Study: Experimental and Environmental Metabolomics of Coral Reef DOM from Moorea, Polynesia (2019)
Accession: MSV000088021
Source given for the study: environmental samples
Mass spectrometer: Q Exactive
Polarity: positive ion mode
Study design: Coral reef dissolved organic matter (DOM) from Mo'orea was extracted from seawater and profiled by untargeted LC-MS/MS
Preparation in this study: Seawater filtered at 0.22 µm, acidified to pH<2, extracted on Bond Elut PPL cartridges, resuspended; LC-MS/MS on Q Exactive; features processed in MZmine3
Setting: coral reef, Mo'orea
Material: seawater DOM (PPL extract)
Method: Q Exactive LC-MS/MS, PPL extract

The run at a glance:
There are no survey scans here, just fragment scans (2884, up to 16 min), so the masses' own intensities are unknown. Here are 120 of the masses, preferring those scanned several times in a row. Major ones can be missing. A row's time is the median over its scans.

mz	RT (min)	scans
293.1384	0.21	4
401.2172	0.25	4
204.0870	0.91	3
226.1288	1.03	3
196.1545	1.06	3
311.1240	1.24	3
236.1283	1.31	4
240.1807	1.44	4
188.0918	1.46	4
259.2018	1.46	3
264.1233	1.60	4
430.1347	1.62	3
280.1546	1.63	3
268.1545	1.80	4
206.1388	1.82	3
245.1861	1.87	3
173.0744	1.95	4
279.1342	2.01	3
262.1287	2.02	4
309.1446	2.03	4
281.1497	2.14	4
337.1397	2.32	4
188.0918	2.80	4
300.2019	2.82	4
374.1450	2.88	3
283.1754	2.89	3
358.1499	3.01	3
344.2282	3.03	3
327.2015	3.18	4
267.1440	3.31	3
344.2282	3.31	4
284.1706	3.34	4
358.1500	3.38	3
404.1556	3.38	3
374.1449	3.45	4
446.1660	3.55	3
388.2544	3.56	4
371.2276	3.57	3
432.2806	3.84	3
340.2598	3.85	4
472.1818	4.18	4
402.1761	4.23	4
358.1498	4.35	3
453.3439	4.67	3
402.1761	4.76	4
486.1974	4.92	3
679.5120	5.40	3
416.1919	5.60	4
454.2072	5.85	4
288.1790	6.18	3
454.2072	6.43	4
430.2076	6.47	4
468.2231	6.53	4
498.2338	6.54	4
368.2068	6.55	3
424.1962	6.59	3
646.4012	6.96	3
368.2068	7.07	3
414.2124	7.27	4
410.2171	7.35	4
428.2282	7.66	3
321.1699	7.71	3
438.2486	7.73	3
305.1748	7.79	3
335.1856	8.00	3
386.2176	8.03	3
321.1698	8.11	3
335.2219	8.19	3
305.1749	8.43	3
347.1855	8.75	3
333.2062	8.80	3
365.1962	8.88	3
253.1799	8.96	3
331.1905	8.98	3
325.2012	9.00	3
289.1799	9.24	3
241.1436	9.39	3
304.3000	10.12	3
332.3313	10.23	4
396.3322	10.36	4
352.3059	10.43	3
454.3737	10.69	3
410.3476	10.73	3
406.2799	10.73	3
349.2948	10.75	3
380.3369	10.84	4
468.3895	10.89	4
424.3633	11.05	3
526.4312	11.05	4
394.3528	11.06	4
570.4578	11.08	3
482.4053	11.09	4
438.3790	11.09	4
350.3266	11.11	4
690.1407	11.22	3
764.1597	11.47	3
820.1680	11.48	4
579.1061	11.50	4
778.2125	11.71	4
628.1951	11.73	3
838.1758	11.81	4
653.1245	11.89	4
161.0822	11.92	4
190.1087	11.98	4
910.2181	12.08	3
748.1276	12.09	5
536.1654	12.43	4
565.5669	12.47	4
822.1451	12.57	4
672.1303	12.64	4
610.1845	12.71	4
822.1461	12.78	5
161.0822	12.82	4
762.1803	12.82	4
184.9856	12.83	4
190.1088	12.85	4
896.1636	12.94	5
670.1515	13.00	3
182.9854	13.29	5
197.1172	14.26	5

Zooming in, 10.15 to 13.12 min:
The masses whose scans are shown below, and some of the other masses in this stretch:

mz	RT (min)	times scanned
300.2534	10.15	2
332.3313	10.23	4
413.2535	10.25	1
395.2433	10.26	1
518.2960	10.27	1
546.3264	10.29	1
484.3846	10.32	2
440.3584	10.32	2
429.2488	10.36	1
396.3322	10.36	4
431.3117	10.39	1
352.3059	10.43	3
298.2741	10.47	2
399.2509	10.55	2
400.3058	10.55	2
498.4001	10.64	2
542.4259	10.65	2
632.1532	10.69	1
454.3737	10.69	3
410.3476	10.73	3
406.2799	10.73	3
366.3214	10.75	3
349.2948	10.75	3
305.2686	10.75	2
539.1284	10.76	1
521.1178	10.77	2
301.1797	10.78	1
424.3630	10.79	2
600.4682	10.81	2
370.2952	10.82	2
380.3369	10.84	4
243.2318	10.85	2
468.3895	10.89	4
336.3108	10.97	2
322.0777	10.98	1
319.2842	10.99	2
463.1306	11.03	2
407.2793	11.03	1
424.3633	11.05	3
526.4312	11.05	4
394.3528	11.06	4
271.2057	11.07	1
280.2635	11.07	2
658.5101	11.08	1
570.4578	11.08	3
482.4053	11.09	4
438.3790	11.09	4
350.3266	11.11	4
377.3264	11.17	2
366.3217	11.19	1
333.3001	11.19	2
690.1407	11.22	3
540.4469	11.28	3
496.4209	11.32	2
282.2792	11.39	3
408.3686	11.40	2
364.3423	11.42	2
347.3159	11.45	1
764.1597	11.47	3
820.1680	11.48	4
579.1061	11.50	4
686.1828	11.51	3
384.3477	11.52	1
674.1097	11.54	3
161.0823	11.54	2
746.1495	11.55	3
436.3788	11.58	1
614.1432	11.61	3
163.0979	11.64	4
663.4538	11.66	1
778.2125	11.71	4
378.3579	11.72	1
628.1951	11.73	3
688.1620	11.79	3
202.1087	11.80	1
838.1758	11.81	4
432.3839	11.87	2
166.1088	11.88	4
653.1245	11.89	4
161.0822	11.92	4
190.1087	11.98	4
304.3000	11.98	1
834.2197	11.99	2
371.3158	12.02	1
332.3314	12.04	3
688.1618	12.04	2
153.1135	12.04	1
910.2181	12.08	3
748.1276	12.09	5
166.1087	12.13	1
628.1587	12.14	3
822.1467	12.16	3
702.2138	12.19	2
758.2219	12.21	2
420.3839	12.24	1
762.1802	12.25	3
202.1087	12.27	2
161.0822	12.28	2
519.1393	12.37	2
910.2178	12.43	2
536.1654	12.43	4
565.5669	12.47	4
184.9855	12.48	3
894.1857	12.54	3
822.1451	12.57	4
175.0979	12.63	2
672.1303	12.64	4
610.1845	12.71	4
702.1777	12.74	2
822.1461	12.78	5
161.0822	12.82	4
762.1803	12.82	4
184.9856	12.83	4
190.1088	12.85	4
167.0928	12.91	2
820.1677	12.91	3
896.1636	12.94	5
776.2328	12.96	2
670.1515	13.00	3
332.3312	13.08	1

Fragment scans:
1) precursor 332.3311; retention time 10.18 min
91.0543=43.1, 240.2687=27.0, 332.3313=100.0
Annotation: Benzyl-dimethyl-tetradecylammonium, CCCCCCCCCCCCCC[N+](C)(C)Cc1ccccc1 or a close isomer (C23H42N, [M]+).
Peaks: 332.3313 C23H42N+ (precursor); 240.2687 C16H34N+ loss of C7H8; 91.0543 C7H7+

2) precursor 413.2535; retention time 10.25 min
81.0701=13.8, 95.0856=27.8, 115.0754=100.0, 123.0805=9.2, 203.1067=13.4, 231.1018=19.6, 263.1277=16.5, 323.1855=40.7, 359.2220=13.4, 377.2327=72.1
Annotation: Ion C22H37O7+, likely [M+H]+ of C22H36O7; structure open.
Peaks: 377.2327 C22H33O5+ loss of 2 H2O; 359.2220 C22H31O4+ loss of 3 H2O; 323.1855 C18H27O5+ loss of C4H10O2; 203.1067 C13H15O2+; 123.0805 C8H11O+; 115.0754 C6H11O2+; 95.0856 C7H11+; 81.0701 C6H9+

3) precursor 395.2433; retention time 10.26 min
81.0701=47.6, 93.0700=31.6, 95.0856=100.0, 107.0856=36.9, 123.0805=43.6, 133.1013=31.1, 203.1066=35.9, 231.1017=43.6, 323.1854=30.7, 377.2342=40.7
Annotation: Elutes with scan 2, and together they fit one molecule, C22H36O7, as [M+H]+ there and [M+H-H2O]+ here. That would make the ion C22H35O6+.
Peaks: 323.1854 C18H27O5+ loss of C4H8O; 203.1066 C13H15O2+; 133.1013 C10H13+; 123.0805 C8H11O+; 107.0856 C8H11+; 95.0856 C7H11+; 93.0700 C7H9+; 81.0701 C6H9+

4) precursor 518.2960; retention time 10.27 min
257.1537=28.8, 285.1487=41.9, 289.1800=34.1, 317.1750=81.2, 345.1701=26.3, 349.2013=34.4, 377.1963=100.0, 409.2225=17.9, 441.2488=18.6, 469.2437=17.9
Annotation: The ion is C25H44NO10+. This scan alone may not settle the call. Much of the strong signal is not assigned to this ion.

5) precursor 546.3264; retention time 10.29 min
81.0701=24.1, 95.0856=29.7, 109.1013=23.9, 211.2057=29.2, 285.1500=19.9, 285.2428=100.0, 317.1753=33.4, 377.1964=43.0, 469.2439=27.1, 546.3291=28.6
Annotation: Fragments with one fitting formula: 109.1013 C8H13+, 95.0856 C7H11+, 81.0701 C6H9+.

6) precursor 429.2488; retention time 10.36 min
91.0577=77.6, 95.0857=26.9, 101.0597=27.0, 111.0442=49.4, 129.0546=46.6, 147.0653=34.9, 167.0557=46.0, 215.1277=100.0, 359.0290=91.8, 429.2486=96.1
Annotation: The ion is C22H37O8+.
Peaks: 429.2486 C22H37O8+ (precursor); 215.1277 C11H19O4+; 167.0557 C5H11O6+; 147.0653 C6H11O4+; 129.0546 C6H9O3+; 111.0442 C6H7O2+; 101.0597 C5H9O2+; 95.0857 C7H11+

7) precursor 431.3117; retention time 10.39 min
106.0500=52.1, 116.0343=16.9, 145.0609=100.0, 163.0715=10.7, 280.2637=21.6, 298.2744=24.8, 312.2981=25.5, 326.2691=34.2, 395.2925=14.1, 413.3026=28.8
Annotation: Ion C22H43N2O6+, likely [M+H]+ of C22H42N2O6; structure open.
Peaks: 413.3026 C22H41N2O5+ loss of H2O; 326.2691 C19H36NO3+; 298.2744 C18H36NO2+; 280.2637 C18H34NO+; 163.0715 C5H11N2O4+; 145.0609 C5H9N2O3+; 116.0343 C4H6NO3+; 106.0500 C3H8NO3+

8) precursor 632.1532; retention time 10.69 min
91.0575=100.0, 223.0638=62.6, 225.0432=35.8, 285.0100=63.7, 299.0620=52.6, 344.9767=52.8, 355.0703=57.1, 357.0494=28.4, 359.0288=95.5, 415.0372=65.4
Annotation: Reads as siloxane background ion.

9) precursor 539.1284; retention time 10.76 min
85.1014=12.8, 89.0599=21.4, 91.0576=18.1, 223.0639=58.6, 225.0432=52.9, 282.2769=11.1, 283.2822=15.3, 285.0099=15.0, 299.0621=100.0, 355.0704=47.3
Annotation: Fragments with one fitting formula: 89.0599 C4H9O2+, 85.1014 C6H13+.

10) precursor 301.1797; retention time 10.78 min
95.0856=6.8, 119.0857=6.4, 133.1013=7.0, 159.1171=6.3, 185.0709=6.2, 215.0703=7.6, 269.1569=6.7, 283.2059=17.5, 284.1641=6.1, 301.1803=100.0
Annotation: The ion is C19H25O3+. Possibly formed in the source.
Peaks: 301.1803 C19H25O3+ (precursor); 215.0703 C13H11O3+ loss of C6H14; 159.1171 C12H15+; 133.1013 C10H13+; 119.0857 C9H11+; 95.0856 C7H11+

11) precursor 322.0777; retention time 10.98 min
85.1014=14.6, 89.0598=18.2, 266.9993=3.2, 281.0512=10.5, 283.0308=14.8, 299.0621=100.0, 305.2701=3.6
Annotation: Fragments with one fitting formula: 89.0598 C4H9O2+, 85.1014 C6H13+.

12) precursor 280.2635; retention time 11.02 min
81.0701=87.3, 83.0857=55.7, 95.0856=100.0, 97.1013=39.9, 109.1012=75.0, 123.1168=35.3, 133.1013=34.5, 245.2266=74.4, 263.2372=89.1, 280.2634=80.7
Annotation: The ion is C18H34NO+. Likely class: Fatty Acyls.
Peaks: 280.2634 C18H34NO+ (precursor); 263.2372 C18H31O+ loss of NH3; 245.2266 C18H29+ loss of H2O + NH3; 133.1013 C10H13+; 123.1168 C9H15+; 109.1012 C8H13+; 97.1013 C7H13+; 95.0856 C7H11+; 83.0857 C6H11+; 81.0701 C6H9+

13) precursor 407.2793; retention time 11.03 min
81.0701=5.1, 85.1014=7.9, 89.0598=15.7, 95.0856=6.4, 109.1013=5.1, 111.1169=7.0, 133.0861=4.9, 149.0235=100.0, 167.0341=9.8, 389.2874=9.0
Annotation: The ion is C24H39O5+.
Peaks: 167.0341 C8H7O4+; 149.0235 C8H5O3+; 111.1169 C8H15+; 109.1013 C8H13+; 95.0856 C7H11+; 85.1014 C6H13+; 81.0701 C6H9+

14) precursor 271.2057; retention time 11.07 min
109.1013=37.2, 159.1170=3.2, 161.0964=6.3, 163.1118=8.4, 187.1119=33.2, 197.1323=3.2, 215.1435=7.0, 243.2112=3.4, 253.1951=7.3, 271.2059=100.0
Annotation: The ion is C19H27O+.
Peaks: 271.2059 C19H27O+ (precursor); 253.1951 C19H25+ loss of H2O; 243.2112 C18H27+ loss of CO; 215.1435 C15H19O+ loss of C4H8; 197.1323 C15H17+ loss of C4H10O; 187.1119 C13H15O+ loss of C6H12; 163.1118 C11H15O+; 161.0964 C11H13O+; 159.1170 C12H15+; 109.1013 C8H13+

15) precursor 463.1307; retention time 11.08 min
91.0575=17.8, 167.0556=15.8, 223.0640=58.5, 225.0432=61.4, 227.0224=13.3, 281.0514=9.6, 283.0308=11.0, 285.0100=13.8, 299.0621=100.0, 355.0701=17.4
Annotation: Reads as siloxane background ion.

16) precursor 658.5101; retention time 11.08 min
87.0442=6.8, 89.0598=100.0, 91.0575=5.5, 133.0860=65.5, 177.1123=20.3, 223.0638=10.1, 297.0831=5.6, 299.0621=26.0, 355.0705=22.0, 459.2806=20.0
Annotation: Ion C33H72NO11+, likely [M+NH4]+ of C33H68O11; structure open.
Peaks: 459.2806 C20H43O11+; 177.1123 C8H17O4+; 133.0860 C6H13O3+; 89.0598 C4H9O2+; 87.0442 C4H7O2+

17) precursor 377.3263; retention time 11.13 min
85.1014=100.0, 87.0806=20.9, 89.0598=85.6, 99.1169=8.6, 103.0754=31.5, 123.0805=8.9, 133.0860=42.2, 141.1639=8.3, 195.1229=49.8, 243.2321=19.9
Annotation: Ion C21H45O5+, likely [M+H]+ of C21H44O5; structure open.
Peaks: 243.2321 C15H31O2+; 195.1229 C8H19O5+; 141.1639 C10H21+; 123.0805 C8H11O+; 103.0754 C5H11O2+; 99.1169 C7H15+; 87.0806 C5H11O+; 85.1014 C6H13+

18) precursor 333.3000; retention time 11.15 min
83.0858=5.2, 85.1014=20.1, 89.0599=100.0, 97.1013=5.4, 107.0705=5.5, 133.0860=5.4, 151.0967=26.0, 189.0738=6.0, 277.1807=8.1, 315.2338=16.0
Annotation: The ion is C19H41O4+. Possibly formed in the source.
Peaks: 151.0967 C6H15O4+; 107.0705 C4H11O3+; 97.1013 C7H13+; 85.1014 C6H13+; 83.0858 C6H11+

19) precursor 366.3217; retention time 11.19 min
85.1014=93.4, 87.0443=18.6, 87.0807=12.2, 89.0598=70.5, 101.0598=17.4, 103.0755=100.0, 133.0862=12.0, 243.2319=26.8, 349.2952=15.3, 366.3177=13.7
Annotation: Ion C19H44NO5+, likely [M+NH4]+ of C19H40O5; structure open.
Peaks: 366.3177 C19H44NO5+ (precursor); 349.2952 C19H41O5+ loss of NH3; 103.0755 C5H11O2+; 101.0598 C5H9O2+; 87.0807 C5H11O+; 87.0443 C4H7O2+; 85.1014 C6H13+

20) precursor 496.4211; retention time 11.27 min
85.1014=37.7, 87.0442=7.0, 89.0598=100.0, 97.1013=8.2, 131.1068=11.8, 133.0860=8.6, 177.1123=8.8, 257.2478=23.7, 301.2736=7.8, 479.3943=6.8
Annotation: Ion C26H58NO7+, likely [M+NH4]+ of C26H54O7; structure open.
Peaks: 479.3943 C26H55O7+ loss of NH3; 257.2478 C16H33O2+; 131.1068 C7H15O2+; 97.1013 C7H13+; 87.0442 C4H7O2+; 85.1014 C6H13+

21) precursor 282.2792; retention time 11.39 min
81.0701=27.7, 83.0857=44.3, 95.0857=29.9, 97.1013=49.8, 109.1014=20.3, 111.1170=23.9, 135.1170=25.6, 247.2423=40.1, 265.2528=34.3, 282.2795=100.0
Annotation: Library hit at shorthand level: FA 18:1 amide | C18H35NO | [M+H]+.
Peaks: 282.2795 C18H36NO+ (precursor); 265.2528 C18H33O+ loss of NH3; 247.2423 C18H31+ loss of H2O + NH3; 135.1170 C10H15+; 111.1170 C8H15+; 109.1014 C8H13+; 97.1013 C7H13+; 95.0857 C7H11+; 83.0857 C6H11+; 81.0701 C6H9+

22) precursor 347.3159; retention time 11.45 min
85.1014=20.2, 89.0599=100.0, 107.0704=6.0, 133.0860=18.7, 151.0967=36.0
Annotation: The ion is C20H43O4+.
Peaks: 151.0967 C6H15O4+; 107.0704 C4H11O3+; 85.1014 C6H13+

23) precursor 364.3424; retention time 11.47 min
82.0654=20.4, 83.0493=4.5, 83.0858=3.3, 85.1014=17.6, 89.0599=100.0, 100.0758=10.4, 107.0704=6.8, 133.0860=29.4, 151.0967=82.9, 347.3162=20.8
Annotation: The ion is C20H46NO4+.
Peaks: 347.3162 C20H43O4+ loss of NH3; 151.0967 C6H15O4+; 107.0704 C4H11O3+; 85.1014 C6H13+; 83.0493 C5H7O+

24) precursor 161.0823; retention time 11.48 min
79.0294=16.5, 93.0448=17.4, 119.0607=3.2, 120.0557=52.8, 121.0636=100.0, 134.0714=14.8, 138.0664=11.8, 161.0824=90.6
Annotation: The ion is C8H9N4+.
Peaks: 161.0824 C8H9N4+ (precursor); 134.0714 C7H8N3+ loss of HCN; 121.0636 C6H7N3+•; 120.0557 C6H6N3+ loss of C2H3N; 93.0448 C5H5N2+ loss of C3H4N2; 79.0294 C4H3N2+ loss of C4H6N2

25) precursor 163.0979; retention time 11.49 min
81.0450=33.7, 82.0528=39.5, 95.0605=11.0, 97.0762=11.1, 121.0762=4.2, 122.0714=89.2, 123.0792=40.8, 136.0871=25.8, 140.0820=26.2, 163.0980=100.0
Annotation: The ion is C8H11N4+.
Peaks: 163.0980 C8H11N4+ (precursor); 136.0871 C7H10N3+ loss of HCN; 123.0792 C6H9N3+•; 122.0714 C6H8N3+ loss of C2H3N; 121.0762 C7H9N2+ loss of CH2N2; 97.0762 C5H9N2+ loss of C3H2N2; 95.0605 C5H7N2+ loss of C3H4N2; 81.0450 C4H5N2+ loss of C4H6N2

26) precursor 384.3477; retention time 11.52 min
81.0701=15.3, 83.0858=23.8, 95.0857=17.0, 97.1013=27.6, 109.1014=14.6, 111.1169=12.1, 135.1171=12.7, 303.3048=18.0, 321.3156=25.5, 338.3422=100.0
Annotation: Ion C23H46NO3+, likely [M+H]+ of C23H45NO3; structure open.
Peaks: 338.3422 C22H44NO+ loss of CH2O2; 321.3156 C22H41O+ loss of CH5NO2; 303.3048 C22H39+; 135.1171 C10H15+; 111.1169 C8H15+; 109.1014 C8H13+; 97.1013 C7H13+; 95.0857 C7H11+; 83.0858 C6H11+; 81.0701 C6H9+
Structure candidates for C23H45NO3 [M+H]+, most likely first: 23-amino-23-oxotricosanoic acid, NC(=O)CCCCCCCCCCCCCCCCCCCCCC(=O)O: 14%; none of these: 86%

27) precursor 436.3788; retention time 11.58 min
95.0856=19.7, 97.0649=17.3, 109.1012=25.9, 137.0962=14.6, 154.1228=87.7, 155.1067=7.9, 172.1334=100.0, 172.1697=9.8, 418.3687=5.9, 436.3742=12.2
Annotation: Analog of FA 18:1 amide of gamma-aminobutyric acid; mass difference +68.0626, +C5H8. Ion C27H50NO3+, neutral C27H49NO3. The formula is firmer than the structure.
Peaks: 436.3742 C27H50NO3+ (precursor); 172.1334 C9H18NO2+; 155.1067 C9H15O2+; 154.1228 C9H16NO+; 109.1012 C8H13+; 97.0649 C6H9O+; 95.0856 C7H11+

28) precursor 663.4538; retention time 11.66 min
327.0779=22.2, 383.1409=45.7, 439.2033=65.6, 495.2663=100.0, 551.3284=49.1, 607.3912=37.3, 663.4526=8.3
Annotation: Level 2: Tris(2,4-di-tert-butylphenyl)phosphate | C42H63O4P | [M+H]+ | CC(C)(C)c1ccc(OP(=O)(Oc2ccc(C(C)(C)C)cc2C(C)(C)C)Oc2ccc(C(C)(C)C)cc2C(C)(C)C)c(C(C)(C)C)c1.
Peaks: 663.4526 C42H64O4P+ (precursor); 607.3912 C38H56O4P+ loss of C4H8; 551.3284 C34H48O4P+; 495.2663 C30H40O4P+; 439.2033 C26H32O4P+; 383.1409 C22H24O4P+

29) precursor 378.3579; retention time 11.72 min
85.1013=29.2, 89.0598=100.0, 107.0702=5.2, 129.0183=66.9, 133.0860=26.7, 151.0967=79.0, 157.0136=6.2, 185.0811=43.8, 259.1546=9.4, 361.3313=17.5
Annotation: Ion C21H48NO4+, likely [M+NH4]+ of C21H44O4; structure open.
Peaks: 361.3313 C21H45O4+ loss of NH3; 151.0967 C6H15O4+; 107.0702 C4H11O3+; 85.1013 C6H13+
Structure candidates for C21H44O4 [M+NH4]+, most likely first: 2-[2-(2-pentadecoxyethoxy)ethoxy]ethanol, CCCCCCCCCCCCCCCOCCOCCOCCO: 46%; none of these: 54%

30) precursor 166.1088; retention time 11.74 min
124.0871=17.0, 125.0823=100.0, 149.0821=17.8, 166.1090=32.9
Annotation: The ion is C7H12N5+.
Peaks: 166.1090 C7H12N5+ (precursor); 149.0821 C7H9N4+ loss of NH3; 125.0823 C5H9N4+ loss of C2H3N; 124.0871 C6H10N3+ loss of CH2N2

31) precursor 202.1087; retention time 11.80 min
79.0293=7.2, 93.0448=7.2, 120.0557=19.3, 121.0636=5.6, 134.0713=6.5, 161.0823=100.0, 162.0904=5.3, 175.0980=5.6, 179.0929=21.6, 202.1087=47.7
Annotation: The ion is C10H12N5+.
Peaks: 202.1087 C10H12N5+ (precursor); 175.0980 C9H11N4+ loss of HCN; 161.0823 C8H9N4+ loss of C2H3N; 134.0713 C7H8N3+ loss of C3H4N2; 120.0557 C6H6N3+ loss of C4H6N2; 93.0448 C5H5N2+; 79.0293 C4H3N2+

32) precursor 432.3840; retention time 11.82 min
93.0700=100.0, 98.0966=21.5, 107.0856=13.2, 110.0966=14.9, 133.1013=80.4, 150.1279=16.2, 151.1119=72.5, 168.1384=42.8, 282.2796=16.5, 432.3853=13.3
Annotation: Ion C28H50NO2+, likely [M+H]+ of C28H49NO2; structure open.
Peaks: 432.3853 C28H50NO2+ (precursor); 282.2796 C18H36NO+; 168.1384 C10H18NO+; 151.1119 C10H15O+; 150.1279 C10H16N+; 133.1013 C10H13+; 110.0966 C7H12N+; 107.0856 C8H11+; 98.0966 C6H12N+; 93.0700 C7H9+

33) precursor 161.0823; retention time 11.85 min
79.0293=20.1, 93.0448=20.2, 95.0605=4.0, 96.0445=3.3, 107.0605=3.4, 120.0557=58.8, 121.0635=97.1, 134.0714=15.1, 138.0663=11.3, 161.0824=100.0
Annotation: The ion is C8H9N4+.
Peaks: 161.0824 C8H9N4+ (precursor); 134.0714 C7H8N3+ loss of HCN; 121.0635 C6H7N3+•; 120.0557 C6H6N3+ loss of C2H3N; 95.0605 C5H7N2+ loss of C3H2N2; 93.0448 C5H5N2+ loss of C3H4N2; 79.0293 C4H3N2+ loss of C4H6N2

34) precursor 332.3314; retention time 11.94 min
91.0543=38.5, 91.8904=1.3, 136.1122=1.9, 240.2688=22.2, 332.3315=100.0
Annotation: Benzyl-dimethyl-tetradecylammonium, CCCCCCCCCCCCCC[N+](C)(C)Cc1ccccc1 or a close isomer (C23H42N, [M]+).
Peaks: 332.3315 C23H42N+ (precursor); 240.2688 C16H34N+ loss of C7H8; 136.1122 C9H14N+; 91.0543 C7H7+

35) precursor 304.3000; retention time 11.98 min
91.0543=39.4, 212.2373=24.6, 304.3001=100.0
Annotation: The ion is C21H38N+. Likely class: Benzene and substituted derivatives.
Peaks: 304.3001 C21H38N+ (precursor); 212.2373 C14H30N+ loss of C7H8; 91.0543 C7H7+

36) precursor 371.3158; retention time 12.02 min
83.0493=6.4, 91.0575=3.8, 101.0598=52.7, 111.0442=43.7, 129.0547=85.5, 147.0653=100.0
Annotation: C22H42O4, [M+H]+: Di(2-ethylhexyl) adipate or an isomer (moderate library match). CCCCC(CC)COC(=O)CCCCC(=O)OCC(CC)CCCC.
Peaks: 147.0653 C6H11O4+; 129.0547 C6H9O3+; 111.0442 C6H7O2+; 101.0598 C5H9O2+

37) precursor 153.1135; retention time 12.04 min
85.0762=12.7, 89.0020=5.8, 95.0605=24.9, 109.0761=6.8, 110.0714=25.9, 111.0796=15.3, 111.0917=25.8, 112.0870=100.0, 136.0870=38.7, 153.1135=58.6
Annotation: The ion is C7H13N4+.
Peaks: 153.1135 C7H13N4+ (precursor); 136.0870 C7H10N3+ loss of NH3; 112.0870 C5H10N3+ loss of C2H3N; 111.0917 C6H11N2+ loss of CH2N2; 110.0714 C5H8N3+ loss of C2H5N; 109.0761 C6H9N2+ loss of CH4N2; 95.0605 C5H7N2+ loss of C2H6N2; 85.0762 C4H9N2+ loss of C3H4N2

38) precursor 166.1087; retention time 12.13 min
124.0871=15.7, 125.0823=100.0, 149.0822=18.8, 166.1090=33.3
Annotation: The ion is C7H12N5+.
Peaks: 166.1090 C7H12N5+ (precursor); 149.0822 C7H9N4+ loss of NH3; 125.0823 C5H9N4+ loss of C2H3N; 124.0871 C6H10N3+ loss of CH2N2

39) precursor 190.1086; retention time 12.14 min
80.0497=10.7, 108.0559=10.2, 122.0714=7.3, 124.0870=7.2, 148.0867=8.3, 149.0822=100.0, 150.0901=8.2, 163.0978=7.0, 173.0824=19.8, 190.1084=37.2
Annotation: The ion is C9H12N5+.
Peaks: 190.1084 C9H12N5+ (precursor); 173.0824 C9H9N4+ loss of NH3; 163.0978 C8H11N4+ loss of HCN; 149.0822 C7H9N4+ loss of C2H3N; 148.0867 C8H10N3+ loss of CH2N2; 124.0870 C6H10N3+ loss of C3H2N2; 122.0714 C6H8N3+ loss of C3H4N2; 108.0559 C5H6N3+ loss of C4H6N2; 80.0497 C5H6N+

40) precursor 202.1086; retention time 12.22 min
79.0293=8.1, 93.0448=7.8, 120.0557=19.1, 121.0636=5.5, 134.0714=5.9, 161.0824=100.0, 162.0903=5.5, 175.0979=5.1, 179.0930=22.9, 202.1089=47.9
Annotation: The ion is C10H12N5+.
Peaks: 202.1089 C10H12N5+ (precursor); 175.0979 C9H11N4+ loss of HCN; 161.0824 C8H9N4+ loss of C2H3N; 134.0714 C7H8N3+ loss of C3H4N2; 120.0557 C6H6N3+ loss of C4H6N2; 93.0448 C5H5N2+; 79.0293 C4H3N2+

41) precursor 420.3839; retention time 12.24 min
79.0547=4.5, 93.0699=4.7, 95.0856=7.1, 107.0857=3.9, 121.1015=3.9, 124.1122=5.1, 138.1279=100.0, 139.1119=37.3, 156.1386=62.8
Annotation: The ion is C27H50NO2+.
Peaks: 156.1386 C9H18NO+; 139.1119 C9H15O+; 138.1279 C9H16N+; 124.1122 C8H14N+; 95.0856 C7H11+; 93.0699 C7H9+; 79.0547 C6H7+

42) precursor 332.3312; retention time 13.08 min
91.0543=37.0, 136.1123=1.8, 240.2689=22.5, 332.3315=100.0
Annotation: [M]+ of C23H42N; a weak lead is Benzyl-dimethyl-tetradecylammonium, CCCCCCCCCCCCCC[N+](C)(C)Cc1ccccc1 or something close to it. Likely class: Benzene and substituted derivatives.
Peaks: 332.3315 C23H42N+ (precursor); 240.2689 C16H34N+ loss of C7H8; 136.1123 C9H14N+; 91.0543 C7H7+
Structure candidates for C23H42N [M]+, most likely first: Benzyl-dimethyl-tetradecylammonium, CCCCCCCCCCCCCC[N+](C)(C)Cc1ccccc1: 32%; none of these: 68%

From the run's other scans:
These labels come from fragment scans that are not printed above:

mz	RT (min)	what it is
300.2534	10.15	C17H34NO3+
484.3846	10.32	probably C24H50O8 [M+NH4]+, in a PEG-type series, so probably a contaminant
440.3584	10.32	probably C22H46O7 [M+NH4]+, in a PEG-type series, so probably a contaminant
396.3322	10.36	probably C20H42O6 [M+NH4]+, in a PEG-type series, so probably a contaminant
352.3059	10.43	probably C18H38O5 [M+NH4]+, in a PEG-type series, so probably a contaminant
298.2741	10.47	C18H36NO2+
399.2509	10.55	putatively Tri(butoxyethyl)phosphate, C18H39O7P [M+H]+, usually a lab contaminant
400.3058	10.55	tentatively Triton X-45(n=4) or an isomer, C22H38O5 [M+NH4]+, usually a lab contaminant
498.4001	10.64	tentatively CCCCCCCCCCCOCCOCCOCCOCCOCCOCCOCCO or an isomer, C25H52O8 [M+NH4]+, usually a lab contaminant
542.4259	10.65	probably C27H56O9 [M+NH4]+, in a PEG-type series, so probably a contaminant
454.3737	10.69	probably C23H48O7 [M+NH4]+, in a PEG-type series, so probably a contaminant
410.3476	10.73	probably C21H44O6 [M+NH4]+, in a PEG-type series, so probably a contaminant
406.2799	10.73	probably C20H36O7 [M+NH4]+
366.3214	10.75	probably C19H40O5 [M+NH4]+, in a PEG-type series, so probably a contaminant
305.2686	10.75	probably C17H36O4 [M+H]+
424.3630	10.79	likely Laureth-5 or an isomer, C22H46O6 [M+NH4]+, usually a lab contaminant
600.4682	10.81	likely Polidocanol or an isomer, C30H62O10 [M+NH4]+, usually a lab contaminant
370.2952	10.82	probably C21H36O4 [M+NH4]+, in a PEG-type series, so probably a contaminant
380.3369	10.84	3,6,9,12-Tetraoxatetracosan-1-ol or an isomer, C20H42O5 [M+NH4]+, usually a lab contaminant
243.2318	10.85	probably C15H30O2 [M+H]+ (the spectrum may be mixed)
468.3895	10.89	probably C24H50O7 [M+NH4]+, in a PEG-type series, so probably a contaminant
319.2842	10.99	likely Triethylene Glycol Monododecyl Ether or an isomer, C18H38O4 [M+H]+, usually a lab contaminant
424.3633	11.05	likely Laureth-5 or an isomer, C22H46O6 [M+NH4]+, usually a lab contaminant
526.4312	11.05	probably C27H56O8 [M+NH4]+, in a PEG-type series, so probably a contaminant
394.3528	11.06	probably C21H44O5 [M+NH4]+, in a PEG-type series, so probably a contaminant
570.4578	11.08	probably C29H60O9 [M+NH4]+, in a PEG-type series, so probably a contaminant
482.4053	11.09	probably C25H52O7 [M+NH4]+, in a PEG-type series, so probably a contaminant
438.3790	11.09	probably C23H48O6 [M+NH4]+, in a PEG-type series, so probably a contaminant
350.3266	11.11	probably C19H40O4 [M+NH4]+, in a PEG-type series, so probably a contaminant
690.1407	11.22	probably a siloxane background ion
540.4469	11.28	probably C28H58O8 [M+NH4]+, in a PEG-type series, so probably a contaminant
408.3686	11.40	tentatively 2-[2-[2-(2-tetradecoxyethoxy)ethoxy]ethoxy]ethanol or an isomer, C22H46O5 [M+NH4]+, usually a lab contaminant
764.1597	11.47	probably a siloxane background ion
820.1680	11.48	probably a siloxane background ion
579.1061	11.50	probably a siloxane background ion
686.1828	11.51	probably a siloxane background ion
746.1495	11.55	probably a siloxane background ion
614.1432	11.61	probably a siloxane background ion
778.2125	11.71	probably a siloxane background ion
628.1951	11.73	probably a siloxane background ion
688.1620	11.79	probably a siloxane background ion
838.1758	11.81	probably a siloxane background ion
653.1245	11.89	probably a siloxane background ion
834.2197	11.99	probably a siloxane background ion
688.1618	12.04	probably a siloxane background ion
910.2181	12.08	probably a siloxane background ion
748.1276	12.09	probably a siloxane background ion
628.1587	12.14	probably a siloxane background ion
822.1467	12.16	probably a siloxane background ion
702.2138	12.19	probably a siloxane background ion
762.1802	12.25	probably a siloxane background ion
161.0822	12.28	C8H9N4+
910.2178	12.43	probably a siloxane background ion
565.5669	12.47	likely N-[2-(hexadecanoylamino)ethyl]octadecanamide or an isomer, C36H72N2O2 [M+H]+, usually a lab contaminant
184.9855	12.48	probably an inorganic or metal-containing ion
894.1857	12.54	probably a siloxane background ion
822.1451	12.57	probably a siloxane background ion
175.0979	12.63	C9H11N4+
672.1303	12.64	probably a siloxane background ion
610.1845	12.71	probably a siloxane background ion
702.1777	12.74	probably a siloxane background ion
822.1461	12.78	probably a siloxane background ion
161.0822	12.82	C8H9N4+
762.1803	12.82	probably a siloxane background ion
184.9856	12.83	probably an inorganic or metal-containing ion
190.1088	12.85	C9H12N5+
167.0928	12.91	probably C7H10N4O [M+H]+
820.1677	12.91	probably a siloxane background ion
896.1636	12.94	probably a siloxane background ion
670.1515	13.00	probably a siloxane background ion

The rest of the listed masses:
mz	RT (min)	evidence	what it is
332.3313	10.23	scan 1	Benzyl-dimethyl-tetradecylammonium or an isomer, C23H42N [M]+, usually a lab contaminant
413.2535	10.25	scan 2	probably C22H36O7 [M+H]+
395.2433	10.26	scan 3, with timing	probably [M+H-H2O]+ of the molecule that gives 413.2535 (C22H36O7)
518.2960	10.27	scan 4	probably C25H44NO10+ (the spectrum may be mixed)
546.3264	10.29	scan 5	unlabelled
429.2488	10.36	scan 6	C22H37O8+
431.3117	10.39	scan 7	probably C22H42N2O6 [M+H]+
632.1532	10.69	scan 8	probably a siloxane background ion
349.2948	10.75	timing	probably [M+H]+ of the molecule that gives 366.3214 (C19H40O5), in a PEG-type series, so probably a contaminant
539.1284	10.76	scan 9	unlabelled
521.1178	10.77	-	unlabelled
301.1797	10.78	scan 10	probably C19H25O3+
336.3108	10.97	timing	probably [M+NH4]+ of the molecule that gives 319.2842 (likely Triethylene Glycol Monododecyl Ether or an isomer), usually a lab contaminant
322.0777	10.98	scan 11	unlabelled
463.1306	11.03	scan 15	probably a siloxane background ion
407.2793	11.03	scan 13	C24H39O5+
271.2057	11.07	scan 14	C19H27O+
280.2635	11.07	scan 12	C18H34NO+
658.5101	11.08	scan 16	probably C33H68O11 [M+NH4]+
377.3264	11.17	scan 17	probably C21H44O5 [M+H]+
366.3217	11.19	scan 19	probably C19H40O5 [M+NH4]+, in a PEG-type series, so probably a contaminant
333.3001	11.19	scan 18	C19H41O4+
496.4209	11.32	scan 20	probably C26H54O7 [M+NH4]+, in a PEG-type series, so probably a contaminant
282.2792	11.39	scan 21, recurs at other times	putatively FA 18:1 amide, C18H35NO [M+H]+, usually a lab contaminant (perhaps background, or a peak's tail)
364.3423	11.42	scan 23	C20H46NO4+, in a PEG-type series, so probably a contaminant
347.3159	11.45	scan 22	C20H43O4+
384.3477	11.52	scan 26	probably C23H45NO3 [M+H]+
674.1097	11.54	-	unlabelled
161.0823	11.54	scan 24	C8H9N4+
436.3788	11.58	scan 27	C27H50NO3+
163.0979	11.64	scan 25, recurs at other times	C8H11N4+ (perhaps background, or a peak's tail)
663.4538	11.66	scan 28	putatively Tris(2,4-di-tert-butylphenyl)phosphate, C42H63O4P [M+H]+, usually a lab contaminant
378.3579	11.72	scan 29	probably C21H44O4 [M+NH4]+
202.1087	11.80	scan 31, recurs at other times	C10H12N5+ (perhaps background, or a peak's tail)
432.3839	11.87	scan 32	probably C28H49NO2 [M+H]+
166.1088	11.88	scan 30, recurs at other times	C7H12N5+ (perhaps background, or a peak's tail)
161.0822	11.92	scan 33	C8H9N4+
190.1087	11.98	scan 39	C9H12N5+
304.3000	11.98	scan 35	C21H38N+
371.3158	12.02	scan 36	tentatively Di(2-ethylhexyl) adipate or an isomer, C22H42O4 [M+H]+, usually a lab contaminant
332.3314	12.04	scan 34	Benzyl-dimethyl-tetradecylammonium or an isomer, C23H42N [M]+, usually a lab contaminant
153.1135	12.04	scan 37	C7H13N4+
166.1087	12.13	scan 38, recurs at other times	C7H12N5+ (perhaps background, or a peak's tail)
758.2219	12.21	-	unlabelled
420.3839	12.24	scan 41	C27H50NO2+
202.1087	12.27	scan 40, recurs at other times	C10H12N5+ (perhaps background, or a peak's tail)
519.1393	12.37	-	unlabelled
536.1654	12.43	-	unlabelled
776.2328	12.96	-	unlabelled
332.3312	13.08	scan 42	tentatively Benzyl-dimethyl-tetradecylammonium or an isomer, C23H42N [M]+, usually a lab contaminant

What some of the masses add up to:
- At 10.25 min, 2 masses probably come from one molecule, C22H36O7: 413.2535 [M+H]+ and 395.2433 [M+H-H2O]+.
- At 10.75 min, 2 masses probably come from one molecule, C19H40O5, in a PEG-type series, so probably a contaminant: 366.3214 [M+NH4]+ and 349.2948 [M+H]+.
- At 10.99 min, 2 masses probably come from one molecule, likely Triethylene Glycol Monododecyl Ether or an isomer (C18H38O4), usually a lab contaminant: 319.2842 [M+H]+ and 336.3108 [M+NH4]+.